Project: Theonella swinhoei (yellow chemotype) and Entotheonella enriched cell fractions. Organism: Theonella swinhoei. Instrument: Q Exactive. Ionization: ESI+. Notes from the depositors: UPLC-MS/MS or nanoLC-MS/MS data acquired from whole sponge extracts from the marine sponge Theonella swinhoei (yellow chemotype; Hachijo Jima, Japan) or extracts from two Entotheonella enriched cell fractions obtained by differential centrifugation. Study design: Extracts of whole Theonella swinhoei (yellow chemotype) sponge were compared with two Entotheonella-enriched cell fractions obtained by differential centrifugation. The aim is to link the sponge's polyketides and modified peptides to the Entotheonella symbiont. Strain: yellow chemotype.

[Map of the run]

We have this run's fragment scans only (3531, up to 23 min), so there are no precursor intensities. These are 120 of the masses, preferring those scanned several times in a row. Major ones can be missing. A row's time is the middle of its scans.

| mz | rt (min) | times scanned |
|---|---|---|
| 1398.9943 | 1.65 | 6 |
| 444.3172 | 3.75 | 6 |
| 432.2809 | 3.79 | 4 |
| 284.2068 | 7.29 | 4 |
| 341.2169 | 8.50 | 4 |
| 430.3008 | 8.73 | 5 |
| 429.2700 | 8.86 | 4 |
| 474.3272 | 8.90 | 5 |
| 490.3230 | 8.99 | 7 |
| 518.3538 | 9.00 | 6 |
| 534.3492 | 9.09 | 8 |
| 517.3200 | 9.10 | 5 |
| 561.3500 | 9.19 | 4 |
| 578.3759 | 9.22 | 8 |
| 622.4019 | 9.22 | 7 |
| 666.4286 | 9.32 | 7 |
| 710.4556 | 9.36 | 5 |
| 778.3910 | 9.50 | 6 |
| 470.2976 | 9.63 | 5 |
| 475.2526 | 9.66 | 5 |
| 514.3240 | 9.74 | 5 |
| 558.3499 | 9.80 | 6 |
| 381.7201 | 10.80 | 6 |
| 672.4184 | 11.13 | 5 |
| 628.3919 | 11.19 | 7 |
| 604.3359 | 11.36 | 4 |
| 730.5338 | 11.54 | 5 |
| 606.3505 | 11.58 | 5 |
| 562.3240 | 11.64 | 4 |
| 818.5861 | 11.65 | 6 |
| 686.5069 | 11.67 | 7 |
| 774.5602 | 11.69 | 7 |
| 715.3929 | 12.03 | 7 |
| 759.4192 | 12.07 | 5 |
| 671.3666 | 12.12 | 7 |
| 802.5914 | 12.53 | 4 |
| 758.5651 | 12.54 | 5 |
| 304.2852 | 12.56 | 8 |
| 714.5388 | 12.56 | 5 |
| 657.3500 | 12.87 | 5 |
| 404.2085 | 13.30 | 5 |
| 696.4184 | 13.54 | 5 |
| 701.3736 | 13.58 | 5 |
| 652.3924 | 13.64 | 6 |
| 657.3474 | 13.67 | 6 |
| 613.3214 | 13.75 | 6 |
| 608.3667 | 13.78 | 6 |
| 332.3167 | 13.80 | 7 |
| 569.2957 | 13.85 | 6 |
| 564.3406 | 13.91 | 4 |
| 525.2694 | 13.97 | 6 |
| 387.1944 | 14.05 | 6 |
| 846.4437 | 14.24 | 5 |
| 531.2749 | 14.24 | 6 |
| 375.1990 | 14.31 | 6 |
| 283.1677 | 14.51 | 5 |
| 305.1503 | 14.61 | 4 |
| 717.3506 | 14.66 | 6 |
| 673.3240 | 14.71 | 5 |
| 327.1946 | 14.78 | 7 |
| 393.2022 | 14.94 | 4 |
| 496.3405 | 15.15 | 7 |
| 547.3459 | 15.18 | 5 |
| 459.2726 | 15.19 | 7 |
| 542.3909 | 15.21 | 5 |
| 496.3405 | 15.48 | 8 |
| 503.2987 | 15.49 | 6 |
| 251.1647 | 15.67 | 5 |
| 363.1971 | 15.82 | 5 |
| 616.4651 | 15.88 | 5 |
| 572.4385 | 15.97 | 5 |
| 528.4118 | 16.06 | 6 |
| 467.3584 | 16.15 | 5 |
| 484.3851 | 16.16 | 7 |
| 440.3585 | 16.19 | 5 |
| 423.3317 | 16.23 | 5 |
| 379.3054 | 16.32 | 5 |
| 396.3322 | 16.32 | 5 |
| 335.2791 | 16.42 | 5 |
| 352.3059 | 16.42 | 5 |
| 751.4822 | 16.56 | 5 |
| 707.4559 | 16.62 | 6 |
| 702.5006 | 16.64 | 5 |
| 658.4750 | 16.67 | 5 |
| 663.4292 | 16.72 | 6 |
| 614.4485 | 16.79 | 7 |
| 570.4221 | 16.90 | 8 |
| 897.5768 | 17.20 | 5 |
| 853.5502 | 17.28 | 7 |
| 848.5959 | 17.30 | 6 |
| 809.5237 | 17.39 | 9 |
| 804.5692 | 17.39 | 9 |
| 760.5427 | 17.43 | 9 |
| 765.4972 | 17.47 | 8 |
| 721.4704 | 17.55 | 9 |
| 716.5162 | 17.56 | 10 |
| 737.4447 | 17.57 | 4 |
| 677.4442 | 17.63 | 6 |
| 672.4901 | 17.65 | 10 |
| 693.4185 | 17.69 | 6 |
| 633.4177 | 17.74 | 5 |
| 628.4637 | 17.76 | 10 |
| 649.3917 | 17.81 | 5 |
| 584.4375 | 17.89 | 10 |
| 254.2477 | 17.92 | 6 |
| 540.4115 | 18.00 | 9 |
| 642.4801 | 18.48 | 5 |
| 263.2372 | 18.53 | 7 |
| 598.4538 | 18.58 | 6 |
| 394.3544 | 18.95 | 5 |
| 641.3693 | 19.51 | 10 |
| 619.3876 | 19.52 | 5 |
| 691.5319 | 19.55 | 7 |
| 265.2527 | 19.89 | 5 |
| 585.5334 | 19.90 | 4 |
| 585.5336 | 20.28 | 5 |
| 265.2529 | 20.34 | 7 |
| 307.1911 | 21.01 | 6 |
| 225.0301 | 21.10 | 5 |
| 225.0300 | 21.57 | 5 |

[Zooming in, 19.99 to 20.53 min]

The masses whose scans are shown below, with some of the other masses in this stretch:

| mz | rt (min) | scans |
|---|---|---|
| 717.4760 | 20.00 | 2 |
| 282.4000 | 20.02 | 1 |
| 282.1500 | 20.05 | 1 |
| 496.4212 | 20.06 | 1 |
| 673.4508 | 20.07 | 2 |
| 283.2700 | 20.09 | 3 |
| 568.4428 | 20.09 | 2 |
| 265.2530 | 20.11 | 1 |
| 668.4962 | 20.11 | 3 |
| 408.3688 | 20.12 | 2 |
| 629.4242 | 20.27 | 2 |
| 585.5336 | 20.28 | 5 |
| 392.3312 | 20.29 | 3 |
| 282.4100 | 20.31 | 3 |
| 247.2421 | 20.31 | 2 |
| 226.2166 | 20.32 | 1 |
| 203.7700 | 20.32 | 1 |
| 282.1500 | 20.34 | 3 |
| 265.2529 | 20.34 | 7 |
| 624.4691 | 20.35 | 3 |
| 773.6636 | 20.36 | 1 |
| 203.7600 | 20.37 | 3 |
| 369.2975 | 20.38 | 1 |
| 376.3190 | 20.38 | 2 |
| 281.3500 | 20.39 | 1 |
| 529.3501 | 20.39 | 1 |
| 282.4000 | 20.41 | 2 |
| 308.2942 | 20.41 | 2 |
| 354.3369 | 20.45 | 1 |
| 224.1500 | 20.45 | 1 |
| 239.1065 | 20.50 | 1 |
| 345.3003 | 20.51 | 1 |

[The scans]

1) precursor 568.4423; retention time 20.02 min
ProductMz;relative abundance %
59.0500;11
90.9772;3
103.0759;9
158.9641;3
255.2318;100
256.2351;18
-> Likely formula C29H58O9 ([M+NH4]+, ion C29H62NO9+). A better scan would help confirm this. (p = 0.86).
Peak assignments:
- 255.2318 = C16H31O2+
- 103.0759 = C5H11O2+
- 59.0500 = C3H7O+
Candidates for C29H58O9 [M+NH4]+, with the chance of each:
- CCCCCCCCCCCCCC(=O)OCCOCCOCCOCCOCCOCCOCCOC (in silico): 0.17
- none of these: 0.83

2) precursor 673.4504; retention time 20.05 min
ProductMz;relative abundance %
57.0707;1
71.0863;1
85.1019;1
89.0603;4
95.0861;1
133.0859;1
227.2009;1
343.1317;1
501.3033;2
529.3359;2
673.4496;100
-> Likely formula C34H66O11 ([M+Na]+, ion C34H66NaO11+). This ion alone may not settle the call. (p = 0.89).
Peak assignments:
- 673.4496 = C34H66NaO11+ (precursor)
- 529.3359 = C26H50NaO9+
- 501.3033 = C24H46NaO9+
- 227.2009 = C14H27O2+
- 95.0861 = C7H11+
- 89.0603 = C4H9O2+
- 85.1019 = C6H13+
- 71.0863 = C5H11+
- 57.0707 = C4H9+

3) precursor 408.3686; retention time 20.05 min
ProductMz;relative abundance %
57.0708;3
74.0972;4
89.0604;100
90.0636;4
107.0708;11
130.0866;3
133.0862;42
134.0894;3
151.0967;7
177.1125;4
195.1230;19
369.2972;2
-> Likely formula C22H46O5 ([M+NH4]+, ion C22H50NO5+). (p = 0.94).
Peak assignments:
- 195.1230 = C8H19O5+
- 151.0967 = C6H15O4+
- 107.0708 = C4H11O3+
Candidates for C22H46O5 [M+NH4]+, with the chance of each:
- 2-[2-[2-(2-tetradecoxyethoxy)ethoxy]ethoxy]ethanol, CCCCCCCCCCCCCCOCCOCCOCCOCCO: 0.51
- none of these: 0.49

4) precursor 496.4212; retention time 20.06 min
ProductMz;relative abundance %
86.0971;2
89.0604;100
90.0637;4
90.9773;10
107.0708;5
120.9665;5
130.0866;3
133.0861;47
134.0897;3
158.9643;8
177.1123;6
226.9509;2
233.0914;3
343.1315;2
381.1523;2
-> [M+NH4]+ of C26H54O7; a weak lead is 3,6,9,12,15,18-Hexaoxadotriacontan-1-ol, CCCCCCCCCCCCCCOCCOCCOCCOCCOCCOCCO or something close to it. (p = 0.55).
Peak assignments:
- 107.0708 = C4H11O3+

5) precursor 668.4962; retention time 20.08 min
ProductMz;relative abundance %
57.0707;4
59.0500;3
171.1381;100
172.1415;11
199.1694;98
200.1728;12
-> Comes out with scan 2, and the two masses fit one molecule, C34H66O11, as [M+Na]+ there and [M+NH4]+ here. [M+NH4]+ of C34H66O11; best candidate, uncertain: CCCCCCCCCC(=O)OCCOCCOCCOCCOCCOCCOCCOCCOC(=O)CCCCCCC. (p = 0.52).
Peak assignments:
- 199.1694 = C12H23O2+
- 171.1381 = C10H19O2+
Candidates for C34H66O11 [M+NH4]+, with the chance of each:
- CCCCCCCCCC(=O)OCCOCCOCCOCCOCCOCCOCCOCCOC(=O)CCCCCCC: 0.52
- CCCCCCCCCC(=O)OCCOCCOCCOCCOCCOCCOCCOCCOC(=O)C(CC)CCCC: 0.18
- none of these: 0.30

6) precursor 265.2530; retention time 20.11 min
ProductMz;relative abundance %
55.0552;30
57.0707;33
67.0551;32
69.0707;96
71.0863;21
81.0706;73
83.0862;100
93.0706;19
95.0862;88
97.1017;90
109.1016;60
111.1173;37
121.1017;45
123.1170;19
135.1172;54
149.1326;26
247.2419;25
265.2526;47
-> The ion is C18H33O+. (p = 1.00).
Peak assignments:
- 265.2526 = C18H33O+ (precursor)
- 247.2419 = C18H31+ loss of H2O
- 149.1326 = C11H17+
- 135.1172 = C10H15+
- 123.1170 = C9H15+
- 121.1017 = C9H13+
- 111.1173 = C8H15+
- 109.1016 = C8H13+
- 97.1017 = C7H13+
- 95.0862 = C7H11+
- 93.0706 = C7H9+
- 83.0862 = C6H11+
- 81.0706 = C6H9+
- 71.0863 = C5H11+
- 69.0707 = C5H9+
- 67.0551 = C5H7+
- 57.0707 = C4H9+
- 55.0552 = C4H7+

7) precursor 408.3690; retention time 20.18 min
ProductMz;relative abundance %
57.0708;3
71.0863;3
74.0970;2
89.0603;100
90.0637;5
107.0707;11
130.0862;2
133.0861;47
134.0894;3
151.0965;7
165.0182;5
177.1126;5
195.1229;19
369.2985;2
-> Likely formula C22H46O5 ([M+NH4]+, ion C22H50NO5+). (p = 0.94).
Peak assignments:
- 195.1229 = C8H19O5+
- 151.0965 = C6H15O4+
- 107.0707 = C4H11O3+
Candidates for C22H46O5 [M+NH4]+, with the chance of each:
- 2-[2-[2-(2-tetradecoxyethoxy)ethoxy]ethoxy]ethanol, CCCCCCCCCCCCCCOCCOCCOCCOCCO: 0.51
- none of these: 0.49

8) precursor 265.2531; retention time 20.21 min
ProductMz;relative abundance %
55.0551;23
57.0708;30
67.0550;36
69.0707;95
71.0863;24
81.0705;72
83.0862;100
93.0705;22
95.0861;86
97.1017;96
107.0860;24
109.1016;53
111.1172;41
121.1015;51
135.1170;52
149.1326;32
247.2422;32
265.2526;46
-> The ion is C18H33O+. (p = 1.00).
Peak assignments:
- 265.2526 = C18H33O+ (precursor)
- 247.2422 = C18H31+ loss of H2O
- 149.1326 = C11H17+
- 135.1170 = C10H15+
- 121.1015 = C9H13+
- 111.1172 = C8H15+
- 109.1016 = C8H13+
- 107.0860 = C8H11+
- 97.1017 = C7H13+
- 95.0861 = C7H11+
- 93.0705 = C7H9+
- 83.0862 = C6H11+
- 81.0705 = C6H9+
- 71.0863 = C5H11+
- 69.0707 = C5H9+
- 67.0550 = C5H7+
- 57.0708 = C4H9+
- 55.0551 = C4H7+

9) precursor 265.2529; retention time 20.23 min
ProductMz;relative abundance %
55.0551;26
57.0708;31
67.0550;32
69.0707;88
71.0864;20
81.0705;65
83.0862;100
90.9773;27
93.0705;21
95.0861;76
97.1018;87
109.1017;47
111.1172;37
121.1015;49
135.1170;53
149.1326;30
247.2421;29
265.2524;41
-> The ion is C18H33O+. (p = 1.00).
Peak assignments:
- 265.2524 = C18H33O+ (precursor)
- 247.2421 = C18H31+ loss of H2O
- 149.1326 = C11H17+
- 135.1170 = C10H15+
- 121.1015 = C9H13+
- 111.1172 = C8H15+
- 109.1017 = C8H13+
- 97.1018 = C7H13+
- 95.0861 = C7H11+
- 93.0705 = C7H9+
- 83.0862 = C6H11+
- 81.0705 = C6H9+
- 71.0864 = C5H11+
- 69.0707 = C5H9+
- 67.0550 = C5H7+
- 57.0708 = C4H9+
- 55.0551 = C4H7+

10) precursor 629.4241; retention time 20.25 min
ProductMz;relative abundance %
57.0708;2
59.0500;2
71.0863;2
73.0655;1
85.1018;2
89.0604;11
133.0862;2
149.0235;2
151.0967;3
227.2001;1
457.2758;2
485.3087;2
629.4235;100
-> Likely formula C32H62O10 ([M+Na]+, ion C32H62NaO10+). This ion alone may not settle the call. (p = 0.90).
Peak assignments:
- 629.4235 = C32H62NaO10+ (precursor)
- 485.3087 = C24H46NaO8+
- 151.0967 = C6H15O4+
- 149.0235 = C8H5O3+
- 89.0604 = C4H9O2+
- 85.1018 = C6H13+
- 73.0655 = C4H9O+
- 71.0863 = C5H11+
- 59.0500 = C3H7O+
- 57.0708 = C4H9+

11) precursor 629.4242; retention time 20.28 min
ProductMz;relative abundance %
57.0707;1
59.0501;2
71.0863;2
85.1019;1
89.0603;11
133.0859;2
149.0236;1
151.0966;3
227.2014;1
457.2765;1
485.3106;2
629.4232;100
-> Likely formula C32H62O10 ([M+Na]+, ion C32H62NaO10+). This ion alone may not settle the call. (p = 0.90).
Peak assignments:
- 629.4232 = C32H62NaO10+ (precursor)
- 485.3106 = C24H46NaO8+
- 227.2014 = C14H27O2+
- 151.0966 = C6H15O4+
- 149.0236 = C8H5O3+
- 89.0603 = C4H9O2+
- 85.1019 = C6H13+
- 71.0863 = C5H11+
- 59.0501 = C3H7O+
- 57.0707 = C4H9+

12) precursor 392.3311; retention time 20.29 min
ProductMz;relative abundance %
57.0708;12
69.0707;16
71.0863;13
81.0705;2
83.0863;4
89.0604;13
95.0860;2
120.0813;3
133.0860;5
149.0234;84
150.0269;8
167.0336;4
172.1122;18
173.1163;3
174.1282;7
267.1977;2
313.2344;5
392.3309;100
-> By mass alone: 174.1282 C12H16N+, 172.1122 C12H14N+, 89.0604 C4H9O2+, 83.0863 C6H11+, 71.0863 C5H11+, 69.0707 C5H9+, 57.0708 C4H9+. Often a marker: 89.0604 (polyethylene glycol unit); isomers are possible.

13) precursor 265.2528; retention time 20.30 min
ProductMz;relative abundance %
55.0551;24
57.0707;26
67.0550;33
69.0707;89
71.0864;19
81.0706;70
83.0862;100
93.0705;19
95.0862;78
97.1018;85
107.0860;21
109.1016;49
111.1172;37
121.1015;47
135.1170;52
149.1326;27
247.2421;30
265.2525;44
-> The ion is C18H33O+. (p = 1.00).
Peak assignments:
- 265.2525 = C18H33O+ (precursor)
- 247.2421 = C18H31+ loss of H2O
- 149.1326 = C11H17+
- 135.1170 = C10H15+
- 121.1015 = C9H13+
- 111.1172 = C8H15+
- 109.1016 = C8H13+
- 107.0860 = C8H11+
- 97.1018 = C7H13+
- 95.0862 = C7H11+
- 93.0705 = C7H9+
- 83.0862 = C6H11+
- 81.0706 = C6H9+
- 71.0864 = C5H11+
- 69.0707 = C5H9+
- 67.0550 = C5H7+
- 57.0707 = C4H9+
- 55.0551 = C4H7+

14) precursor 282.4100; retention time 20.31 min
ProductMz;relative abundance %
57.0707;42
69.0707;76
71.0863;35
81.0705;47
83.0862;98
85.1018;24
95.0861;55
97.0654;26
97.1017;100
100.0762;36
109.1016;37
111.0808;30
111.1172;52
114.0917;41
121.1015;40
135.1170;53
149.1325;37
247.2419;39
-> By mass alone: 81.0705 C6H9+, 71.0863 C5H11+, 69.0707 C5H9+, 57.0707 C4H9+.

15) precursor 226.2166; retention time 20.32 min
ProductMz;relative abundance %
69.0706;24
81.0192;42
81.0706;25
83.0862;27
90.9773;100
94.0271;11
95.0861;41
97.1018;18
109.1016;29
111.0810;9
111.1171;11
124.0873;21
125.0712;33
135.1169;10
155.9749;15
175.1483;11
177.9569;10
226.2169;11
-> Best ion formula, uncertain: C14H28NO+. Much of the strong signal is not assigned to this ion.

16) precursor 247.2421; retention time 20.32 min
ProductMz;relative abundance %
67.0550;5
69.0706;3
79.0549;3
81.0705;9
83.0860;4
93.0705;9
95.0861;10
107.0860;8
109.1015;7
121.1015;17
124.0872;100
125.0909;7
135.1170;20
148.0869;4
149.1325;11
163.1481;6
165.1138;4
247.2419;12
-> The ion is C18H31+. Much of the strong signal is not assigned to this ion.

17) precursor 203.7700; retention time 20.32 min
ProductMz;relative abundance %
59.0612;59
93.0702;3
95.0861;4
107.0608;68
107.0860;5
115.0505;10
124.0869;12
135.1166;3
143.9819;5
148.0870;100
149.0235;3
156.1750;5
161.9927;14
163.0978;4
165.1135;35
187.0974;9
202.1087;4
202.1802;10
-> No annotation.

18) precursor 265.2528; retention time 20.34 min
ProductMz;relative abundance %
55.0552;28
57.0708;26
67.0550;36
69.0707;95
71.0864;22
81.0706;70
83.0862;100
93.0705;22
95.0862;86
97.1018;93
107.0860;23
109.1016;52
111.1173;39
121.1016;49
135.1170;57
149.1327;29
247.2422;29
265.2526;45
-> The ion is C18H33O+. (p = 1.00). Likely class: Fatty Acyls.
Peak assignments:
- 265.2526 = C18H33O+ (precursor)
- 247.2422 = C18H31+ loss of H2O
- 149.1327 = C11H17+
- 135.1170 = C10H15+
- 121.1016 = C9H13+
- 111.1173 = C8H15+
- 109.1016 = C8H13+
- 107.0860 = C8H11+
- 97.1018 = C7H13+
- 95.0862 = C7H11+
- 93.0705 = C7H9+
- 83.0862 = C6H11+
- 81.0706 = C6H9+
- 71.0864 = C5H11+
- 69.0707 = C5H9+
- 67.0550 = C5H7+
- 57.0708 = C4H9+
- 55.0552 = C4H7+

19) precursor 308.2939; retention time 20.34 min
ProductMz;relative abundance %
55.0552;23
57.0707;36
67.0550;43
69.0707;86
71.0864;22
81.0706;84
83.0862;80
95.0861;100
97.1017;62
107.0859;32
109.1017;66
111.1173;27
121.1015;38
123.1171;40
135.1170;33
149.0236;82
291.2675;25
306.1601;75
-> Best ion formula, uncertain: C20H38NO+. The call may need more than this one scan. (p = 0.64).
Peak assignments:
- 135.1170 = C10H15+
- 123.1171 = C9H15+
- 121.1015 = C9H13+
- 111.1173 = C8H15+
- 109.1017 = C8H13+
- 107.0859 = C8H11+
- 97.1017 = C7H13+
- 95.0861 = C7H11+
- 83.0862 = C6H11+
- 81.0706 = C6H9+
- 71.0864 = C5H11+
- 69.0707 = C5H9+
- 67.0550 = C5H7+
- 57.0707 = C4H9+
- 55.0552 = C4H7+

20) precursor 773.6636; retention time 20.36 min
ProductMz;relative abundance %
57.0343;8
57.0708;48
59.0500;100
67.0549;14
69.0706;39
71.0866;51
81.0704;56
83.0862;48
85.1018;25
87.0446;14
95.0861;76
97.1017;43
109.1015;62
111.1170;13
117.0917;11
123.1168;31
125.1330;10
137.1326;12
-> By mass alone: 137.1326 C10H17+, 125.1330 C9H17+, 123.1168 C9H15+, 117.0917 C6H13O2+, 111.1170 C8H15+, 109.1015 C8H13+, 97.1017 C7H13+, 95.0861 C7H11+, 87.0446 C4H7O2+, 85.1018 C6H13+, 83.0862 C6H11+, 81.0704 C6H9+, 71.0866 C5H11+, 69.0706 C5H9+, 67.0549 C5H7+, 59.0500 C3H7O+, 57.0708 C4H9+, 57.0343 C3H5O+.

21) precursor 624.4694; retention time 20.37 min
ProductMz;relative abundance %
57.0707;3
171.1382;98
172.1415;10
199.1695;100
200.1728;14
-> Comes out with scan 10, and together they fit one molecule, C32H62O10, as [M+Na]+ there and [M+NH4]+ here. [M+NH4]+ of C32H62O10; best candidate, uncertain: CCCCCCCCCC(=O)OCCOCCOCCOCCOCCOCCOCCOC(=O)CCCCCCC. (p = 0.51).
Peak assignments:
- 199.1695 = C12H23O2+
- 171.1382 = C10H19O2+
Candidates for C32H62O10 [M+NH4]+, with the chance of each:
- CCCCCCCCCC(=O)OCCOCCOCCOCCOCCOCCOCCOC(=O)CCCCCCC: 0.51
- CCCCCCCCCC(=O)OCCOCCOCCOCCOCCOCCOCCOC(=O)C(CC)CCCC: 0.15
- none of these: 0.34

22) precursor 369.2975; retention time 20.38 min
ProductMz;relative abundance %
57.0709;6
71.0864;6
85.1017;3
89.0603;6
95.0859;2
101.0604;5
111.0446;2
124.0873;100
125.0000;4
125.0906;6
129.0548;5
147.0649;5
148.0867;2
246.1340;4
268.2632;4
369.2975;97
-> By mass alone: 124.0873 C6H10N3+, 101.0604 C5H9O2+, 89.0603 C4H9O2+, 71.0864 C5H11+, 57.0709 C4H9+.

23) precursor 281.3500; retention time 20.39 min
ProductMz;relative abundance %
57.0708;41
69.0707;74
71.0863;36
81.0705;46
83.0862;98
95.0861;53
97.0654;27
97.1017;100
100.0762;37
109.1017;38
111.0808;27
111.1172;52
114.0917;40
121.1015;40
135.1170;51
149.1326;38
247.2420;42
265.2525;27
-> By mass alone: 81.0705 C6H9+, 71.0863 C5H11+, 69.0707 C5H9+, 57.0708 C4H9+.

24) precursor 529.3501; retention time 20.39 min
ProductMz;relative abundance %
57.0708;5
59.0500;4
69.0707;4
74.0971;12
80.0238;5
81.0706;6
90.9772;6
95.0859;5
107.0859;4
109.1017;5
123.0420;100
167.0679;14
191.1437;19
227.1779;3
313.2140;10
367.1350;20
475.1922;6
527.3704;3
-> Best ion formula, uncertain: C30H50NaO6+. (p = 0.83).
Peak assignments:
- 313.2140 = C19H30NaO2+
- 191.1437 = C13H19O+
- 167.0679 = C7H12NaO3+
- 123.0420 = C5H8NaO2+
- 109.1017 = C8H13+
- 107.0859 = C8H11+
- 95.0859 = C7H11+
- 81.0706 = C6H9+
- 69.0707 = C5H9+
- 59.0500 = C3H7O+
- 57.0708 = C4H9+

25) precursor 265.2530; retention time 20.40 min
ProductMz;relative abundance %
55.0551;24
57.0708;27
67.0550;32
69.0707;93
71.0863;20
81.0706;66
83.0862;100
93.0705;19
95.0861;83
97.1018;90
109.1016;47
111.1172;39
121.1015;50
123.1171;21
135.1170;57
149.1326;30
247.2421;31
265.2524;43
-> The ion is C18H33O+. (p = 1.00).
Peak assignments:
- 265.2524 = C18H33O+ (precursor)
- 247.2421 = C18H31+ loss of H2O
- 149.1326 = C11H17+
- 135.1170 = C10H15+
- 123.1171 = C9H15+
- 121.1015 = C9H13+
- 111.1172 = C8H15+
- 109.1016 = C8H13+
- 97.1018 = C7H13+
- 95.0861 = C7H11+
- 93.0705 = C7H9+
- 83.0862 = C6H11+
- 81.0706 = C6H9+
- 71.0863 = C5H11+
- 69.0707 = C5H9+
- 67.0550 = C5H7+
- 57.0708 = C4H9+
- 55.0551 = C4H7+

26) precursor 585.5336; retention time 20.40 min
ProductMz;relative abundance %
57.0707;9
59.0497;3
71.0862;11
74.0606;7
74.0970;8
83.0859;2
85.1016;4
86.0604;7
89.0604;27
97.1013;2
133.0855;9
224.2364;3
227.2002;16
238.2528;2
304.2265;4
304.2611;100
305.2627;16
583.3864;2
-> Best ion formula, uncertain: C36H70N2NaO2+. (p = 0.57).
Peak assignments:
- 304.2611 = C18H35NNaO+
- 86.0604 = C4H8NO+
- 74.0970 = C4H12N+
- 74.0606 = C3H8NO+
- 71.0862 = C5H11+
- 57.0707 = C4H9+

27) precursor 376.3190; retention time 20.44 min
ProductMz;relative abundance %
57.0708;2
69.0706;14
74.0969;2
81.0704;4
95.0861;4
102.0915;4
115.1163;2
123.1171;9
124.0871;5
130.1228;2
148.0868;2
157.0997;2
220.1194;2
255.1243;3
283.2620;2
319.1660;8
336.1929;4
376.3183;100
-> By mass alone: 148.0868 C8H10N3+, 124.0871 C6H10N3+, 123.1171 C9H15+, 95.0861 C7H11+, 81.0704 C6H9+, 74.0969 C4H12N+, 69.0706 C5H9+, 57.0708 C4H9+.

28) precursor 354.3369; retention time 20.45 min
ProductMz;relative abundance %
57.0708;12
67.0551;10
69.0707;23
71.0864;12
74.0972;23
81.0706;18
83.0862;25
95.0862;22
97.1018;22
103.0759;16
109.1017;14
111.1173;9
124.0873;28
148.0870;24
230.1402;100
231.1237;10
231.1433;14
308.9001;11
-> By mass alone: 148.0870 C8H10N3+, 124.0873 C6H10N3+, 111.1173 C8H15+, 109.1017 C8H13+, 103.0759 C5H11O2+, 97.1018 C7H13+, 95.0862 C7H11+, 83.0862 C6H11+, 81.0706 C6H9+, 74.0972 C4H12N+, 71.0864 C5H11+, 69.0707 C5H9+, 67.0551 C5H7+, 57.0708 C4H9+.

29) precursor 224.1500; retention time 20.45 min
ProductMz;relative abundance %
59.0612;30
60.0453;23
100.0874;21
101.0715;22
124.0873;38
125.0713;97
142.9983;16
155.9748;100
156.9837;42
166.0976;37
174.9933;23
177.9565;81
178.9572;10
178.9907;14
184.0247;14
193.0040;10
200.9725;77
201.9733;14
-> By mass alone: 166.0976 C8H12N3O+, 124.0873 C6H10N3+, 101.0715 C4H9N2O+, 60.0453 C2H6NO+, 59.0612 C2H7N2+.

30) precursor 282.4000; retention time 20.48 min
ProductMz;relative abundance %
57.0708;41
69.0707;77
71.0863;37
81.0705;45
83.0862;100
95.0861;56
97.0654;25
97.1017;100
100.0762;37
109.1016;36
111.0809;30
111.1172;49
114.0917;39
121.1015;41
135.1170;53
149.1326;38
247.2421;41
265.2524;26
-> By mass alone: 81.0705 C6H9+, 71.0863 C5H11+, 69.0707 C5H9+, 57.0708 C4H9+.

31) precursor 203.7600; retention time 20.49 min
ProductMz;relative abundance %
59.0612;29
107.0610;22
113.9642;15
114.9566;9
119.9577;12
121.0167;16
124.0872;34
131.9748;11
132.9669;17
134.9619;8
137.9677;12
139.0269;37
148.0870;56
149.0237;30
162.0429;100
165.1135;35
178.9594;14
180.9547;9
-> Unknown.

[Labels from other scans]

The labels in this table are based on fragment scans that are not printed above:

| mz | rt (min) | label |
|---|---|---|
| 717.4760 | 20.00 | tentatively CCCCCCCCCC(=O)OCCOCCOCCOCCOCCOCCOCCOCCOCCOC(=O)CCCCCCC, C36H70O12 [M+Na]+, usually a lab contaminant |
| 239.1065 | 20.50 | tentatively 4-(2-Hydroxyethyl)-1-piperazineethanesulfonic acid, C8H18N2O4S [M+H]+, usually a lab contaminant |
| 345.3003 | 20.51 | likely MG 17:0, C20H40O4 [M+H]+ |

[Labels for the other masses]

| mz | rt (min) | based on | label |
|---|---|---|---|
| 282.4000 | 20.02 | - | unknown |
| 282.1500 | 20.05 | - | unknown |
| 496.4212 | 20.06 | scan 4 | tentatively 3,6,9,12,15,18-Hexaoxadotriacontan-1-ol or an isomer, C26H54O7 [M+NH4]+, usually a lab contaminant |
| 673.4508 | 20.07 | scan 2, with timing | probably [M+Na]+ of the molecule that gives 668.4962 (C34H66O11), usually a lab contaminant |
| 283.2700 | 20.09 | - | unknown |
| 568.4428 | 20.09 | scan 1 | probably C29H58O9 [M+NH4]+ |
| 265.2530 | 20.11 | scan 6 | C18H33O+ |
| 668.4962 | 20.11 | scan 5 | tentatively CCCCCCCCCC(=O)OCCOCCOCCOCCOCCOCCOCCOCCOC(=O)CCCCCCC, C34H66O11 [M+NH4]+, usually a lab contaminant |
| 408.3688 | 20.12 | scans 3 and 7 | probably C22H46O5 [M+NH4]+ |
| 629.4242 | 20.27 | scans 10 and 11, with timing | probably [M+Na]+ of the molecule that gives 624.4691 (C32H62O10), usually a lab contaminant |
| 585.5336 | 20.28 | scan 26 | tentatively C36H70N2NaO2+ |
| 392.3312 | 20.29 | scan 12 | unknown |
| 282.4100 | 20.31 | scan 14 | unknown |
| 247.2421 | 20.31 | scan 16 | probably C18H31+ (the spectrum may be mixed) |
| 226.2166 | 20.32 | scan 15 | tentatively C14H28NO+ (the spectrum may be mixed) |
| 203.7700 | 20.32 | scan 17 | unknown |
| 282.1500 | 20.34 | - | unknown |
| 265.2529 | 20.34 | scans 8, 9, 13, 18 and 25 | C18H33O+ |
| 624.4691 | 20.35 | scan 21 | tentatively CCCCCCCCCC(=O)OCCOCCOCCOCCOCCOCCOCCOC(=O)CCCCCCC, C32H62O10 [M+NH4]+, usually a lab contaminant |
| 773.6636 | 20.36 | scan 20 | unknown |
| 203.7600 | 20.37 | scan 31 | unknown |
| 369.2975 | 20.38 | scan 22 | unknown |
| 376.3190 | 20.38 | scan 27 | unknown |
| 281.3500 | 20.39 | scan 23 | unknown |
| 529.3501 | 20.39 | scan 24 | tentatively C30H50NaO6+ |
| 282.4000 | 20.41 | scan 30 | unknown |
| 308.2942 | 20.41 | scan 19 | tentatively C20H38NO+ |
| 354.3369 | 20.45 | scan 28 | unknown |
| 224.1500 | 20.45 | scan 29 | unknown |

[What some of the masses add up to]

- At 20.11 min, 2 masses probably come from one molecule, tentatively CCCCCCCCCC(=O)OCCOCCOCCOCCOCCOCCOCCOCCOC(=O)CCCCCCC (C34H66O11), usually a lab contaminant: 668.4962 [M+NH4]+ and 673.4508 [M+Na]+.
- At 20.35 min, 2 masses probably come from one molecule, tentatively CCCCCCCCCC(=O)OCCOCCOCCOCCOCCOCCOCCOC(=O)CCCCCCC (C32H62O10), usually a lab contaminant: 624.4691 [M+NH4]+ and 629.4242 [M+Na]+.